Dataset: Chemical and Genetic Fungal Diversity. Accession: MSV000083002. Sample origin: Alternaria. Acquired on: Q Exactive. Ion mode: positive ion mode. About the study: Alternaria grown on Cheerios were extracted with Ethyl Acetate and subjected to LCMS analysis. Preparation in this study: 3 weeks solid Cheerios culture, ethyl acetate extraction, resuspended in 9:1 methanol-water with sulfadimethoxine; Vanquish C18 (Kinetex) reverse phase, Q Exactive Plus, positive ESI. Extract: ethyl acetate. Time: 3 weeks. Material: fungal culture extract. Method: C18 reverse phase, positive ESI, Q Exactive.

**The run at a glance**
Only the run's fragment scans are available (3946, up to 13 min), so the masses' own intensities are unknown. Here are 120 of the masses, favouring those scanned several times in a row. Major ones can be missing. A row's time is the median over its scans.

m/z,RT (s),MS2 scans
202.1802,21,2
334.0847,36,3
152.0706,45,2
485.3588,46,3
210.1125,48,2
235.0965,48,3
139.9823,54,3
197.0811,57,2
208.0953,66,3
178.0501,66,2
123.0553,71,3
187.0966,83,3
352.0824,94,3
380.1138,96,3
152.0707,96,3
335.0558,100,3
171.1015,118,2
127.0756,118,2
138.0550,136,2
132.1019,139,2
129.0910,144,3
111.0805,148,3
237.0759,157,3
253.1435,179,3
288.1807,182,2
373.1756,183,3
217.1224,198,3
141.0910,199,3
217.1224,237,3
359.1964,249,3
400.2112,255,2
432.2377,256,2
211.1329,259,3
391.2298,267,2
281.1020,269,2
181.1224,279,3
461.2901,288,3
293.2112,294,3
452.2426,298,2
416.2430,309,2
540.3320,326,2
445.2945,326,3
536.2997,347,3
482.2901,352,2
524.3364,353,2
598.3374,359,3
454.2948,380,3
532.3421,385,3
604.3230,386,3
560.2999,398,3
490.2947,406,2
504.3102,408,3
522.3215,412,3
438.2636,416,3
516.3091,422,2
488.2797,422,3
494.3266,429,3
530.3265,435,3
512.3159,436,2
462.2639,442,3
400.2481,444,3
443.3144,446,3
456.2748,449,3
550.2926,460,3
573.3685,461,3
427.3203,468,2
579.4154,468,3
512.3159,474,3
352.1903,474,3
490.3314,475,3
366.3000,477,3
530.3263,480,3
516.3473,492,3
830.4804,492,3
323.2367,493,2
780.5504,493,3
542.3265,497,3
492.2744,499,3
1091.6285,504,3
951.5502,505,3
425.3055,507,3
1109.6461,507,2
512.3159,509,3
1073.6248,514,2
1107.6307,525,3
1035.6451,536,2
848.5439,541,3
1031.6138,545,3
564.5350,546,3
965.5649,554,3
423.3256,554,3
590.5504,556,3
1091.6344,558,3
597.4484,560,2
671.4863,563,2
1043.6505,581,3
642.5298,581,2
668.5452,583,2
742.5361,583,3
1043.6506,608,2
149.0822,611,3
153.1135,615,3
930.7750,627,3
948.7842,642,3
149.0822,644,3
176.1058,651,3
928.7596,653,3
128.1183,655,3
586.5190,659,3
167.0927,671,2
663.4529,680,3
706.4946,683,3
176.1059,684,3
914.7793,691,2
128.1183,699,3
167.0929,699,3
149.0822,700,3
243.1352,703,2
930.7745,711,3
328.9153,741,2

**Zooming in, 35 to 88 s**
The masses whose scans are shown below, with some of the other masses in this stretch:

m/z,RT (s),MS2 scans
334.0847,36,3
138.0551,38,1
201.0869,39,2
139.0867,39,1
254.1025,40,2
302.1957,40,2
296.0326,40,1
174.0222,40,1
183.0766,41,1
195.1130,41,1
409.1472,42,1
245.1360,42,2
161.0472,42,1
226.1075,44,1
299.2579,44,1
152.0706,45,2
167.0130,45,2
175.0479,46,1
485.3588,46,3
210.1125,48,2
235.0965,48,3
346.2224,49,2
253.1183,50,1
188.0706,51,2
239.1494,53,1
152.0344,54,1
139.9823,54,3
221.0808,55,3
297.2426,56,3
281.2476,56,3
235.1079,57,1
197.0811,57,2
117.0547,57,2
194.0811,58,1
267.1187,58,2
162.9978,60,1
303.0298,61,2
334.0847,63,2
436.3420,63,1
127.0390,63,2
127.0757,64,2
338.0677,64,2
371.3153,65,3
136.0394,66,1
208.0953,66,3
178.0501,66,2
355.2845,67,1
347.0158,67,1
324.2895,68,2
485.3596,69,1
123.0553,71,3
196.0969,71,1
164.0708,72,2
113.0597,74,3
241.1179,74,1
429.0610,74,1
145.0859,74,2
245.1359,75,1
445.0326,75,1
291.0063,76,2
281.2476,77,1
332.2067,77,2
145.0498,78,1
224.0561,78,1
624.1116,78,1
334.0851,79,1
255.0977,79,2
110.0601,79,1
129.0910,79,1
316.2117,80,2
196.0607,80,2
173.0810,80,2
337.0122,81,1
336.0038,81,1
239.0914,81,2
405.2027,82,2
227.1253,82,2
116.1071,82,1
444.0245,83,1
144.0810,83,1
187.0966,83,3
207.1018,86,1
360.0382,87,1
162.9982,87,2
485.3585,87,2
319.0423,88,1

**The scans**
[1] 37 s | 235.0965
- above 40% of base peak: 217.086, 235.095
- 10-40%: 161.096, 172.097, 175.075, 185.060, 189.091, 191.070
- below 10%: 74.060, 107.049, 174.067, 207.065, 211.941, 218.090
C13H15O4+; most likely C13H14O4 as [M+H]+. No structure assigned.
Assigned peaks:
m/z 107.049 C7H7O+ loss of C6H8O3
m/z 161.096 C11H13O+ loss of C2H2O3
m/z 175.075 C11H11O2+ loss of C2H4O2
m/z 185.060 C12H9O2+
m/z 189.091 C12H13O2+ loss of CH2O2
m/z 191.070 C11H11O3+ loss of C2H4O
m/z 207.065 C11H11O4+ loss of C2H4
m/z 217.086 C13H13O3+ loss of H2O
m/z 235.095 C13H15O4+ precursor

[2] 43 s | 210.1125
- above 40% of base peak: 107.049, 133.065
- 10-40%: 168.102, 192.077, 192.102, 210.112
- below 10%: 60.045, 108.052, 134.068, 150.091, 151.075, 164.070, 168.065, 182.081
C11H16NO3+; most likely C11H15NO3 as [M+H]+. No structure assigned.
Assigned peaks:
m/z 107.049 C7H7O+ loss of C4H9NO2
m/z 133.065 C9H9O+ loss of C2H7NO2
m/z 150.091 C9H12NO+ loss of C2H4O2
m/z 168.065 C8H10NO3+ loss of C3H6
m/z 168.102 C9H14NO2+ loss of C2H2O
m/z 192.102 C11H14NO2+ loss of H2O
m/z 210.112 C11H16NO3+ precursor
Structure candidates for C11H15NO3 [M+H]+, most likely first:
N-[(2S)-1-hydroxy-3-(4-hydroxyphenyl)propan-2-yl]acetamide, CC(=O)NC(CO)Cc1ccc(O)cc1 (in silico) 0.10
other 0.90

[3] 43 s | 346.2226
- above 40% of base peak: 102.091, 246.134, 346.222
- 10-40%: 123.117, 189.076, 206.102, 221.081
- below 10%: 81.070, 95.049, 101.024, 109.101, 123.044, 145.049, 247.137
C17H32NO6+; most likely C17H31NO6 as [M+H]+. No structure assigned.
Assigned peaks:
m/z 81.070 C6H9+
m/z 95.049 C6H7O+
m/z 101.024 C4H5O3+
m/z 102.091 C5H12NO+
m/z 109.101 C8H13+
m/z 123.044 C7H7O2+
m/z 123.117 C9H15+
m/z 145.049 C6H9O4+
m/z 189.076 C8H13O5+ loss of C9H19NO
m/z 206.102 C8H16NO5+ loss of C9H16O
m/z 246.134 C11H20NO5+ loss of C6H12O
m/z 346.222 C17H32NO6+ precursor
Structure candidates for C17H31NO6 [M+H]+, most likely first:
CC1(C)CC(O)CC(C)(C)N1CCOC(=O)CCC(=O)OCCO (in silico) 0.16
COC(=O)CC(OCCN1C(C)(C)CC(O)CC1(C)C)C(=O)OC 0.03
other 0.81

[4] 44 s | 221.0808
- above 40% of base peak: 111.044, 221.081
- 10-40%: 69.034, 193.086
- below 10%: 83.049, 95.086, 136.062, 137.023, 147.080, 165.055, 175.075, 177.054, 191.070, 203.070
Composition C12H13O4+; not identified further.
Assigned peaks:
m/z 69.034 C4H5O+ loss of C8H8O3
m/z 83.049 C5H7O+ loss of C7H6O3
m/z 111.044 C6H7O2+ loss of C6H6O2
m/z 137.023 C7H5O3+ loss of C5H8O
m/z 147.080 C10H11O+ loss of C2H2O3
m/z 165.055 C9H9O3+ loss of C3H4O
m/z 175.075 C11H11O2+ loss of CH2O2
m/z 177.054 C10H9O3+ loss of C2H4O
m/z 191.070 C11H11O3+ loss of CH2O
m/z 193.086 C11H13O3+ loss of CO
m/z 203.070 C12H11O3+ loss of H2O
m/z 221.081 C12H13O4+ precursor

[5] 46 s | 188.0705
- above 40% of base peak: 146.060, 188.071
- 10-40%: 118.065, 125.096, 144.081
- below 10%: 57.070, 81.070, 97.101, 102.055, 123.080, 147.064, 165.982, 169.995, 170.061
Composition C11H10NO2+; not identified further.
Assigned peaks:
m/z 118.065 C8H8N+ loss of C3H2O2
m/z 144.081 C10H10N+ loss of CO2
m/z 146.060 C9H8NO+ loss of C2H2O
m/z 170.061 C11H8NO+ loss of H2O
m/z 188.071 C11H10NO2+ precursor

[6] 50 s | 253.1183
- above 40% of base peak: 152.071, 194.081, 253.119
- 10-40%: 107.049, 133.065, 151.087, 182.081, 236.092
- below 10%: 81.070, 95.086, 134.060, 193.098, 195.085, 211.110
C12H17N2O4+; most likely C12H16N2O4 as [M+H]+. No structure assigned. Class: Pyridines and derivatives.
Assigned peaks:
m/z 107.049 C7H7O+ loss of C5H10N2O3
m/z 133.065 C9H9O+ loss of C3H8N2O3
m/z 134.060 C8H8NO+ loss of C4H9NO3
m/z 151.087 C8H11N2O+ loss of C4H6O3
m/z 152.071 C8H10NO2+ loss of C4H7NO2
m/z 182.081 C9H12NO3+ loss of C3H5NO
m/z 193.098 C10H13N2O2+ loss of C2H4O2
m/z 194.081 C10H12NO3+ loss of C2H5NO
m/z 236.092 C12H14NO4+ loss of NH3
m/z 253.119 C12H17N2O4+ precursor
Structure candidates for C12H16N2O4 [M+H]+, most likely first:
CC(=O)NCc1c(COC(C)=O)cnc(C)c1O (in silico) 0.20
CC(=O)NCc1c(CO)cnc(C)c1OC(C)=O 0.03
other 0.77

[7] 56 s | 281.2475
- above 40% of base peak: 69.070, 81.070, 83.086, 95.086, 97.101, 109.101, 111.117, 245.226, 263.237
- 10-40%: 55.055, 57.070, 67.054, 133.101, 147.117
Composition C18H33O2+; not identified further.
Assigned peaks:
m/z 55.055 C4H7+
m/z 57.070 C4H9+
m/z 67.054 C5H7+
m/z 69.070 C5H9+
m/z 81.070 C6H9+
m/z 83.086 C6H11+ loss of C12H22O2
m/z 95.086 C7H11+ loss of C11H22O2
m/z 97.101 C7H13+ loss of C11H20O2
m/z 109.101 C8H13+ loss of C10H20O2
m/z 111.117 C8H15+ loss of C10H18O2
m/z 245.226 C18H29+ loss of 2 H2O
m/z 263.237 C18H31O+ loss of H2O

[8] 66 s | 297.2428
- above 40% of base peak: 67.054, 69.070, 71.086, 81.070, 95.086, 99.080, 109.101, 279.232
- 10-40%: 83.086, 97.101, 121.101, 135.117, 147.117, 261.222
Composition C18H33O3+; not identified further.
Assigned peaks:
m/z 67.054 C5H7+
m/z 69.070 C5H9+
m/z 71.086 C5H11+
m/z 81.070 C6H9+
m/z 83.086 C6H11+
m/z 95.086 C7H11+
m/z 97.101 C7H13+
m/z 99.080 C6H11O+ loss of C12H22O2
m/z 109.101 C8H13+ loss of C10H20O3
m/z 261.222 C18H29O+ loss of 2 H2O
m/z 279.232 C18H31O2+ loss of H2O

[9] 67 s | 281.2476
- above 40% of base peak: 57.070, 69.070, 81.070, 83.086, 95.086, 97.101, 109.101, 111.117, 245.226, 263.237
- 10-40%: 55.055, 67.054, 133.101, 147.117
Composition C18H33O2+; not identified further. Class: Fatty Acyls.
Assigned peaks:
m/z 55.055 C4H7+
m/z 57.070 C4H9+
m/z 67.054 C5H7+
m/z 69.070 C5H9+
m/z 81.070 C6H9+
m/z 83.086 C6H11+ loss of C12H22O2
m/z 95.086 C7H11+ loss of C11H22O2
m/z 97.101 C7H13+ loss of C11H20O2
m/z 109.101 C8H13+ loss of C10H20O2
m/z 111.117 C8H15+ loss of C10H18O2
m/z 245.226 C18H29+ loss of 2 H2O
m/z 263.237 C18H31O+ loss of H2O

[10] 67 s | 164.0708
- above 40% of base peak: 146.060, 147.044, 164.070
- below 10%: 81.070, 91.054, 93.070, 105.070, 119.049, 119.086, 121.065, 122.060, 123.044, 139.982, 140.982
Composition C9H10NO2+; not identified further.
Assigned peaks:
m/z 81.070 C6H9+ loss of C3HNO2
m/z 91.054 C7H7+ loss of C2H3NO2
m/z 93.070 C7H9+ loss of C2HNO2
m/z 105.070 C8H9+ loss of CHNO2
m/z 119.049 C8H7O+ loss of CH3NO
m/z 121.065 C8H9O+ loss of HNCO
m/z 122.060 C7H8NO+ loss of C2H2O
m/z 123.044 C7H7O2+ loss of C2H3N
m/z 146.060 C9H8NO+ loss of H2O
m/z 147.044 C9H7O2+ loss of NH3
m/z 164.070 C9H10NO2+ precursor
Structure candidates for C9H9NO2 [M+H]+, most likely first:
3-(4-hydroxyphenyl)prop-2-enamide, NC(=O)C=Cc1ccc(O)cc1 0.21
other 0.79

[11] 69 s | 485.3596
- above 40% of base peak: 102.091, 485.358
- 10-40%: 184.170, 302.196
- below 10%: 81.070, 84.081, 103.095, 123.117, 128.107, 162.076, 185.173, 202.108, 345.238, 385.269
C26H49N2O6+; most likely C26H48N2O6 as [M+H]+. No structure assigned.
Assigned peaks:
m/z 84.081 C5H10N+
m/z 102.091 C5H12NO+
m/z 123.117 C9H15+
m/z 128.107 C7H14NO+
m/z 184.170 C11H22NO+
m/z 202.108 C9H16NO4+
m/z 302.196 C15H28NO5+ loss of C11H21NO
m/z 385.269 C20H37N2O5+ loss of C6H12O
m/z 485.358 C26H49N2O6+ precursor
Structure candidates for C26H48N2O6 [M+H]+, most likely first:
CC1(C)CC(OC(=O)CCC(=O)OC2CC(C)(C)N(CCO)C(C)(C)C2)CC(C)(C)N1CCO 0.49
CCON1C(C)(C)CC(OC(=O)CCC(=O)OC2CC(C)(C)N(OCC)C(C)(C)C2)CC1(C)C 0.05
other 0.46

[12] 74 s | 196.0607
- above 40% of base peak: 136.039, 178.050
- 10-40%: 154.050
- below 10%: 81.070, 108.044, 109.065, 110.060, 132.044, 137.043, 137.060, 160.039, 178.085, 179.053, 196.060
C9H10NO4+; most likely C9H9NO4 as [M+H]+. No structure assigned.
Assigned peaks:
m/z 110.060 C6H8NO+ loss of C3H2O3
m/z 136.039 C7H6NO2+ loss of C2H4O2
m/z 137.060 C8H9O2+ loss of CHNO2
m/z 154.050 C7H8NO3+ loss of C2H2O
m/z 178.050 C9H8NO3+ loss of H2O
m/z 196.060 C9H10NO4+ precursor

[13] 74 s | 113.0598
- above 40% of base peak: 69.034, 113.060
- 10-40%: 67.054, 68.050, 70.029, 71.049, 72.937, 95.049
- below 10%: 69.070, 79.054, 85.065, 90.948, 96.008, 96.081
Composition C6H9O2+; not identified further.
Assigned peaks:
m/z 67.054 C5H7+ loss of CH2O2
m/z 69.034 C4H5O+ loss of C2H4O
m/z 69.070 C5H9+ loss of CO2
m/z 71.049 C4H7O+ loss of C2H2O
m/z 85.065 C5H9O+ loss of CO
m/z 95.049 C6H7O+ loss of H2O
m/z 113.060 C6H9O2+ precursor
Structure candidates for C6H10O3 [M+H-H2O]+, most likely first:
(Hydroxyethyl)methacrylate, C=C(C)C(=O)OCCO 0.14
other 0.86

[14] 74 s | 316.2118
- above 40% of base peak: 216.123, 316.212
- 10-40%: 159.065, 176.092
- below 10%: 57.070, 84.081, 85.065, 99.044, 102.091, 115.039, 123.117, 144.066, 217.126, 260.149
Tentatively COC(=O)CCC(=O)OCCN1C(C)(C)CC(O)CC1(C)C (C16H29NO5, [M+H]+).
Assigned peaks:
m/z 85.065 C5H9O+
m/z 102.091 C5H12NO+
m/z 115.039 C5H7O3+
m/z 123.117 C9H15+ loss of C7H15NO5
m/z 159.065 C7H11O4+ loss of C9H19NO
m/z 176.092 C7H14NO4+ loss of C9H16O
m/z 216.123 C10H18NO4+ loss of C6H12O
m/z 316.212 C16H30NO5+ precursor
Structure candidates for C16H29NO5 [M+H]+, most likely first:
COC(=O)CCC(=O)OCCN1C(C)(C)CC(O)CC1(C)C 0.66
C=C(CC(=O)OC)OOCCN1C(C)(C)CC(O)CC1(C)C 0.06
COC(=O)CCC(=O)OCCN1C(C)(C)CCC(O)C1(C)C 0.03
other 0.25

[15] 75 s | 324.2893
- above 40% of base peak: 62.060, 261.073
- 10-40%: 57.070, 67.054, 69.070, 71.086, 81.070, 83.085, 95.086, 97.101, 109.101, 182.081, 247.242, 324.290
Level 3: NAE 18:2 | C20H37NO2 | [M+H]+. Double-bond position and branching are not determined.
Assigned peaks:
m/z 57.070 C4H9+
m/z 62.060 C2H8NO+
m/z 67.054 C5H7+
m/z 69.070 C5H9+
m/z 71.086 C5H11+
m/z 81.070 C6H9+
m/z 83.085 C6H11+
m/z 95.086 C7H11+
m/z 97.101 C7H13+
m/z 109.101 C8H13+
m/z 247.242 C18H31+ loss of C2H7NO2
m/z 324.290 C20H38NO2+ precursor

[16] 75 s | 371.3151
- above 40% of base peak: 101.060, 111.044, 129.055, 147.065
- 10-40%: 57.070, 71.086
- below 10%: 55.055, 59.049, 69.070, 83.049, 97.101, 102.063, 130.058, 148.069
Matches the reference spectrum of Di(2-ethylhexyl) adipate. Formula C22H42O4, ion [M+H]+, structure CCCCC(CC)COC(=O)CCCCC(=O)OCC(CC)CCCC.
Assigned peaks:
m/z 55.055 C4H7+
m/z 57.070 C4H9+
m/z 71.086 C5H11+
m/z 83.049 C5H7O+
m/z 101.060 C5H9O2+
m/z 111.044 C6H7O2+
m/z 129.055 C6H9O3+
m/z 147.065 C6H11O4+

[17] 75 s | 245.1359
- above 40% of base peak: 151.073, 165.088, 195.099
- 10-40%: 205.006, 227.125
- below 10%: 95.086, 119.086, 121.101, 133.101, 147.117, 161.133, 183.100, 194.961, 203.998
Best ion formula, uncertain: C8H17N6O3+. A better scan would help confirm this.
Assigned peaks:
m/z 165.088 C6H9N6+
m/z 183.100 C6H11N6O+ loss of C2H6O2
m/z 195.099 C7H11N6O+
m/z 227.125 C8H15N6O2+ loss of H2O
Structure candidates for C8H16N6O3 [M+H]+, most likely first:
COCNc1nc(NCO)nc(NCOC)n1 0.25
COCN(COC)c1nc(N)nc(NCO)n1 0.11
other 0.64

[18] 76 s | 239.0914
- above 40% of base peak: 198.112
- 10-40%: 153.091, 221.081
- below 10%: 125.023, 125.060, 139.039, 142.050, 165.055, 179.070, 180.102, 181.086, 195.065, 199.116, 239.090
C12H15O5+; most likely C12H14O5 as [M+H]+. No structure assigned. Some main peaks are unassigned, so the spectrum may be mixed.

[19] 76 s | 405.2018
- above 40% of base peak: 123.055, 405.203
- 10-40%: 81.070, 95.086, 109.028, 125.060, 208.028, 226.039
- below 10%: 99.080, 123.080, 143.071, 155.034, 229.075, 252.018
Small ions: 155.034 C7H7O4+, 143.071 C7H11O3+, 125.060 C7H9O2+, 123.055 C6H7N2O+, 109.028 C6H5O2+, 99.080 C6H11O+, 95.086 C7H11+, 81.070 C6H9+.

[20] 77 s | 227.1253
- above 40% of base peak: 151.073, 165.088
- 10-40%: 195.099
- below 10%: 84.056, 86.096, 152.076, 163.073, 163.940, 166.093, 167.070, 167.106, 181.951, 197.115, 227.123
Mass differences fit CH4O to 195.099. Tentative formulas, best first: C10H20NaO4+, score 0.17.

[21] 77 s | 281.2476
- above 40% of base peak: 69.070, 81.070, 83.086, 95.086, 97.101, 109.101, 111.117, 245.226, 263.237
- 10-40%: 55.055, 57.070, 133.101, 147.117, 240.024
Composition C18H33O2+; not identified further.
Assigned peaks:
m/z 55.055 C4H7+
m/z 57.070 C4H9+
m/z 69.070 C5H9+
m/z 81.070 C6H9+
m/z 83.086 C6H11+ loss of C12H22O2
m/z 95.086 C7H11+ loss of C11H22O2
m/z 97.101 C7H13+ loss of C11H20O2
m/z 109.101 C8H13+ loss of C10H20O2
m/z 111.117 C8H15+ loss of C10H18O2
m/z 245.226 C18H29+ loss of 2 H2O
m/z 263.237 C18H31O+ loss of H2O

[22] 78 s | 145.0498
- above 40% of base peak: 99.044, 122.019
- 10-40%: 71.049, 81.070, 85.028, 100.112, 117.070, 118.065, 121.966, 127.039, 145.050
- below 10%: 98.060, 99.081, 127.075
Composition C6H9O4+; not identified further.

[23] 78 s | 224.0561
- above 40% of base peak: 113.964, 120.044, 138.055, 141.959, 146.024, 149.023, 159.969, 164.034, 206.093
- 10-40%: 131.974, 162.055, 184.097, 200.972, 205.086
Composition C10H10NO5+; not identified further.

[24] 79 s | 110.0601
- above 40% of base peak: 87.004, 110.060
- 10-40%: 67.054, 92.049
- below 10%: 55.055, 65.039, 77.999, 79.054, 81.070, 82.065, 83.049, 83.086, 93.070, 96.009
C6H8NO+; most likely C6H7NO as [M+H]+. No structure assigned.

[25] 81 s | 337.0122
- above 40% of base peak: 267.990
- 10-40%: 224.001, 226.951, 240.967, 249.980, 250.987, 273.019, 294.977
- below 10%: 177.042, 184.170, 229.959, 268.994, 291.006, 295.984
Likely iron adduct ion: FeC12H13N2O6+.

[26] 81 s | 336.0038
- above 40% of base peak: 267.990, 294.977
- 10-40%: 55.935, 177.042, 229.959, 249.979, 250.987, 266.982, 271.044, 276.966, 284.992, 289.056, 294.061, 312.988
Reads as metal adduct ion.

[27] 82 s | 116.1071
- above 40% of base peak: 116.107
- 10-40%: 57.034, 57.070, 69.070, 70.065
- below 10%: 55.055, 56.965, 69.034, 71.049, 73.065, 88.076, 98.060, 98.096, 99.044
Composition C6H14NO+; not identified further.
Assigned peaks:
m/z 55.055 C4H7+ loss of C2H7NO
m/z 57.034 C3H5O+ loss of C3H9N
m/z 57.070 C4H9+ loss of C2H5NO
m/z 69.070 C5H9+ loss of CH5NO
m/z 70.065 C4H8N+ loss of C2H6O
m/z 71.049 C4H7O+ loss of C2H7N
m/z 73.065 C4H9O+ loss of C2H5N
m/z 88.076 C4H10NO+ loss of C2H4
m/z 98.096 C6H12N+ loss of H2O
m/z 116.107 C6H14NO+ precursor

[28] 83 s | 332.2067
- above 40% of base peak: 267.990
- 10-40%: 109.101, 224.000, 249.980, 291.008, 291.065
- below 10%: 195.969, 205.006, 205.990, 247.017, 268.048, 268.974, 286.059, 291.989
Best ion formula, uncertain: C16H30NO6+. A better scan would help confirm this. Some main peaks are unassigned, so the spectrum may be mixed.

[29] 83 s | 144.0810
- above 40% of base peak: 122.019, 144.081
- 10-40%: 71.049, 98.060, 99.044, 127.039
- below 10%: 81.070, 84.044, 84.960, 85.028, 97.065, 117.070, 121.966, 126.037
Best ion formula, uncertain: C10H10N+. A better scan would help confirm this.

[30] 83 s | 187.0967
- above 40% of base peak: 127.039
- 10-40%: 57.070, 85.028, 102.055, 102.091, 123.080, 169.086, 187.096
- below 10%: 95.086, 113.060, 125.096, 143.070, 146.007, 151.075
Composition C9H15O4+; not identified further.
Assigned peaks:
m/z 57.070 C4H9+ loss of C5H6O4
m/z 85.028 C4H5O2+ loss of C5H10O2
m/z 95.086 C7H11+ loss of C2H4O4
m/z 113.060 C6H9O2+ loss of C3H6O2
m/z 123.080 C8H11O+ loss of CH2O2 + H2O
m/z 125.096 C8H13O+ loss of CH2O3
m/z 127.039 C6H7O3+ loss of C3H8O
m/z 143.070 C7H11O3+ loss of C2H4O
m/z 151.075 C9H11O2+ loss of 2 H2O
m/z 169.086 C9H13O3+ loss of H2O
m/z 187.096 C9H15O4+ precursor

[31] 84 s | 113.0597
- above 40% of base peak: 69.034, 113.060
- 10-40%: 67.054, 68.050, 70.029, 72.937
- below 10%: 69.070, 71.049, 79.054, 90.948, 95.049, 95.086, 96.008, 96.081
Composition C6H9O2+; not identified further.
Assigned peaks:
m/z 67.054 C5H7+ loss of CH2O2
m/z 69.034 C4H5O+ loss of C2H4O
m/z 69.070 C5H9+ loss of CO2
m/z 71.049 C4H7O+ loss of C2H2O
m/z 95.049 C6H7O+ loss of H2O
m/z 113.060 C6H9O2+ precursor
Structure candidates for C6H10O3 [M+H-H2O]+, most likely first:
(Hydroxyethyl)methacrylate, C=C(C)C(=O)OCCO 0.14
other 0.86

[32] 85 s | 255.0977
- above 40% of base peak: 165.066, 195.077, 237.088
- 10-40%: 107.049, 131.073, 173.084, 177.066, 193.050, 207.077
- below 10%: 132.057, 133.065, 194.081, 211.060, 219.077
Composition C11H15N2O5+; not identified further.
Assigned peaks:
m/z 107.049 C7H7O+ loss of C4H8N2O4
m/z 131.073 C9H9N+•
m/z 133.065 C9H9O+ loss of C2H6N2O4
m/z 165.066 C8H9N2O2+ loss of C3H6O3
m/z 177.066 C9H9N2O2+ loss of C2H6O3
m/z 193.050 C10H9O4+ loss of CH6N2O
m/z 194.081 C10H12NO3+ loss of CH3NO2
m/z 195.077 C9H11N2O3+ loss of C2H4O2
m/z 207.077 C10H11N2O3+ loss of CH4O2
m/z 211.060 C10H11O5+ loss of CH4N2
m/z 219.077 C11H11N2O3+ loss of 2 H2O

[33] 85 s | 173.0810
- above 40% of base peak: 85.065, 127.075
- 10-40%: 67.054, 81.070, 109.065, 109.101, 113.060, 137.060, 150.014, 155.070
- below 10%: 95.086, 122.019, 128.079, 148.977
Composition C8H13O4+; not identified further.
Assigned peaks:
m/z 67.054 C5H7+ loss of C3H6O4
m/z 81.070 C6H9+ loss of C2H4O4
m/z 85.065 C5H9O+ loss of C3H4O3
m/z 95.086 C7H11+ loss of CH2O4
m/z 109.065 C7H9O+ loss of CH2O2 + H2O
m/z 113.060 C6H9O2+ loss of C2H4O2
m/z 127.075 C7H11O2+ loss of CH2O2
m/z 137.060 C8H9O2+ loss of 2 H2O
m/z 155.070 C8H11O3+ loss of H2O

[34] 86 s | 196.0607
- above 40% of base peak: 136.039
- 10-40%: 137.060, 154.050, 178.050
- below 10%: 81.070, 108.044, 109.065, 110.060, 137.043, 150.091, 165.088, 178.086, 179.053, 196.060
C9H9NO4, [M+H]+: N-Acetyl Mesalazine or an isomer (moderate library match). CC(=O)Nc1ccc(O)c(C(=O)O)c1.
Assigned peaks:
m/z 108.044 C6H6NO+ loss of C3H4O3
m/z 136.039 C7H6NO2+ loss of C2H4O2
m/z 154.050 C7H8NO3+ loss of C2H2O
m/z 178.050 C9H8NO3+ loss of H2O
m/z 196.060 C9H10NO4+ precursor

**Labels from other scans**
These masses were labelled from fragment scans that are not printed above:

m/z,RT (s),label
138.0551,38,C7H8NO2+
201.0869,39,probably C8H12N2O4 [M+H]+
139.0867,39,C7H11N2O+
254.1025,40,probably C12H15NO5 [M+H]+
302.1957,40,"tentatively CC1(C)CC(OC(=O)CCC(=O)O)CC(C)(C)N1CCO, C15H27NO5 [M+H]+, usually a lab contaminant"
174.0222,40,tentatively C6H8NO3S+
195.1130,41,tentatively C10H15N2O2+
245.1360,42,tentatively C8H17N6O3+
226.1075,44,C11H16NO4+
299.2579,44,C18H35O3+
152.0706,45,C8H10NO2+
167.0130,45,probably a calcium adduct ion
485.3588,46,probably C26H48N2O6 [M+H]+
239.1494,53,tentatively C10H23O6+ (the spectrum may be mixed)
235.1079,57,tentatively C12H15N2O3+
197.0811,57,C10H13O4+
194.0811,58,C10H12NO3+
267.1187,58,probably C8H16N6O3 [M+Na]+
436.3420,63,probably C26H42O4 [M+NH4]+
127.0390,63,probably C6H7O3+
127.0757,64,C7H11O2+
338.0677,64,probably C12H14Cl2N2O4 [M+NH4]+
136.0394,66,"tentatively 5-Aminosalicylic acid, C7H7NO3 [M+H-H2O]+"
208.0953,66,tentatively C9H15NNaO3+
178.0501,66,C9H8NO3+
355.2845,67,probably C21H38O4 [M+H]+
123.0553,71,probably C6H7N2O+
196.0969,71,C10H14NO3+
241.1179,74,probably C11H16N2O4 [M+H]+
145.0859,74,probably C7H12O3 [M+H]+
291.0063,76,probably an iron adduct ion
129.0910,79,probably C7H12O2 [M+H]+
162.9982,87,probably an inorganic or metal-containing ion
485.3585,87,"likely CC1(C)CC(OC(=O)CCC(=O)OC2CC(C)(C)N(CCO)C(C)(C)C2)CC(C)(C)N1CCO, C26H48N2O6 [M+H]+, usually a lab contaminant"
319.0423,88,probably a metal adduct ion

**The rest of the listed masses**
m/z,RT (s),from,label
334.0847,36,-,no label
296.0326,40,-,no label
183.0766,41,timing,probably [M+H-H2O]+ of the molecule that gives 201.0869 (C8H12N2O4)
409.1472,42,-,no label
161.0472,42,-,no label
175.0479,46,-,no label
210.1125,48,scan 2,probably C11H15NO3 [M+H]+
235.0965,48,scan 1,probably C13H14O4 [M+H]+
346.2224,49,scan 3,probably C17H31NO6 [M+H]+
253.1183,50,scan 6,probably C12H16N2O4 [M+H]+
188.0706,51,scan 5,C11H10NO2+
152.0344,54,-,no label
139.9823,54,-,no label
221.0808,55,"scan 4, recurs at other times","C12H13O4+ (perhaps background, or a peak's tail)"
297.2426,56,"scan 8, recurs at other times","C18H33O3+ (perhaps background, or a peak's tail)"
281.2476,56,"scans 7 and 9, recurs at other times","C18H33O2+ (perhaps background, or a peak's tail)"
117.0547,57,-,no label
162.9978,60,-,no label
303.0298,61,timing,probably [M+H-H2O]+ of the molecule that gives 338.0677 (C12H14Cl2N2O4)
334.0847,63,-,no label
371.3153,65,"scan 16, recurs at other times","putatively Di(2-ethylhexyl) adipate, C22H42O4 [M+H]+, usually a lab contaminant (perhaps background, or a peak's tail)"
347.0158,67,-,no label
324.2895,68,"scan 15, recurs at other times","NAE 18:2, C20H37NO2 [M+H]+ (perhaps background, or a peak's tail)"
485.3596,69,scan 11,probably C26H48N2O6 [M+H]+
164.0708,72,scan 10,C9H10NO2+
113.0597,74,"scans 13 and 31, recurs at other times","C6H9O2+ (perhaps background, or a peak's tail)"
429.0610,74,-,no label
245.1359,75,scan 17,tentatively C8H17N6O3+
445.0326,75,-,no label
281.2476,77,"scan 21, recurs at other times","C18H33O2+ (perhaps background, or a peak's tail)"
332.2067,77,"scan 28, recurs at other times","tentatively C16H30NO6+ (the spectrum may be mixed) (perhaps background, or a peak's tail)"
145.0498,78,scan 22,probably C6H9O4+
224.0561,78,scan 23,probably C10H10NO5+
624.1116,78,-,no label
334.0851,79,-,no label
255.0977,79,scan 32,C11H15N2O5+
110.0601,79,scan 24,probably C6H7NO [M+H]+
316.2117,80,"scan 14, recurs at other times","tentatively COC(=O)CCC(=O)OCCN1C(C)(C)CC(O)CC1(C)C, C16H29NO5 [M+H]+, usually a lab contaminant (perhaps background, or a peak's tail)"
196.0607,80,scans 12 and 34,"tentatively N-Acetyl Mesalazine or an isomer, C9H9NO4 [M+H]+"
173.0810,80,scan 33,C8H13O4+
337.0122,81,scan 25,probably an iron adduct ion
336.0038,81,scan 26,probably a metal adduct ion
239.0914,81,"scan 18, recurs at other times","probably C12H14O5 [M+H]+ (the spectrum may be mixed) (perhaps background, or a peak's tail)"
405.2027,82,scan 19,no label
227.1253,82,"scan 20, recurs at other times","no label (perhaps background, or a peak's tail)"
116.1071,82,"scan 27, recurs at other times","C6H14NO+ (perhaps background, or a peak's tail)"
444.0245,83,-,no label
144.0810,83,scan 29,tentatively C10H10N+
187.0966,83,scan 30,C9H15O4+
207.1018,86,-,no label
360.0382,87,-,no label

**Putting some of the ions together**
- At 39 s, 2 masses probably come from one molecule, C8H12N2O4: 201.0869 [M+H]+ and 183.0766 [M+H-H2O]+.
- At 64 s, 2 masses probably come from one molecule, C12H14Cl2N2O4: 338.0677 [M+NH4]+ and 303.0298 [M+H-H2O]+.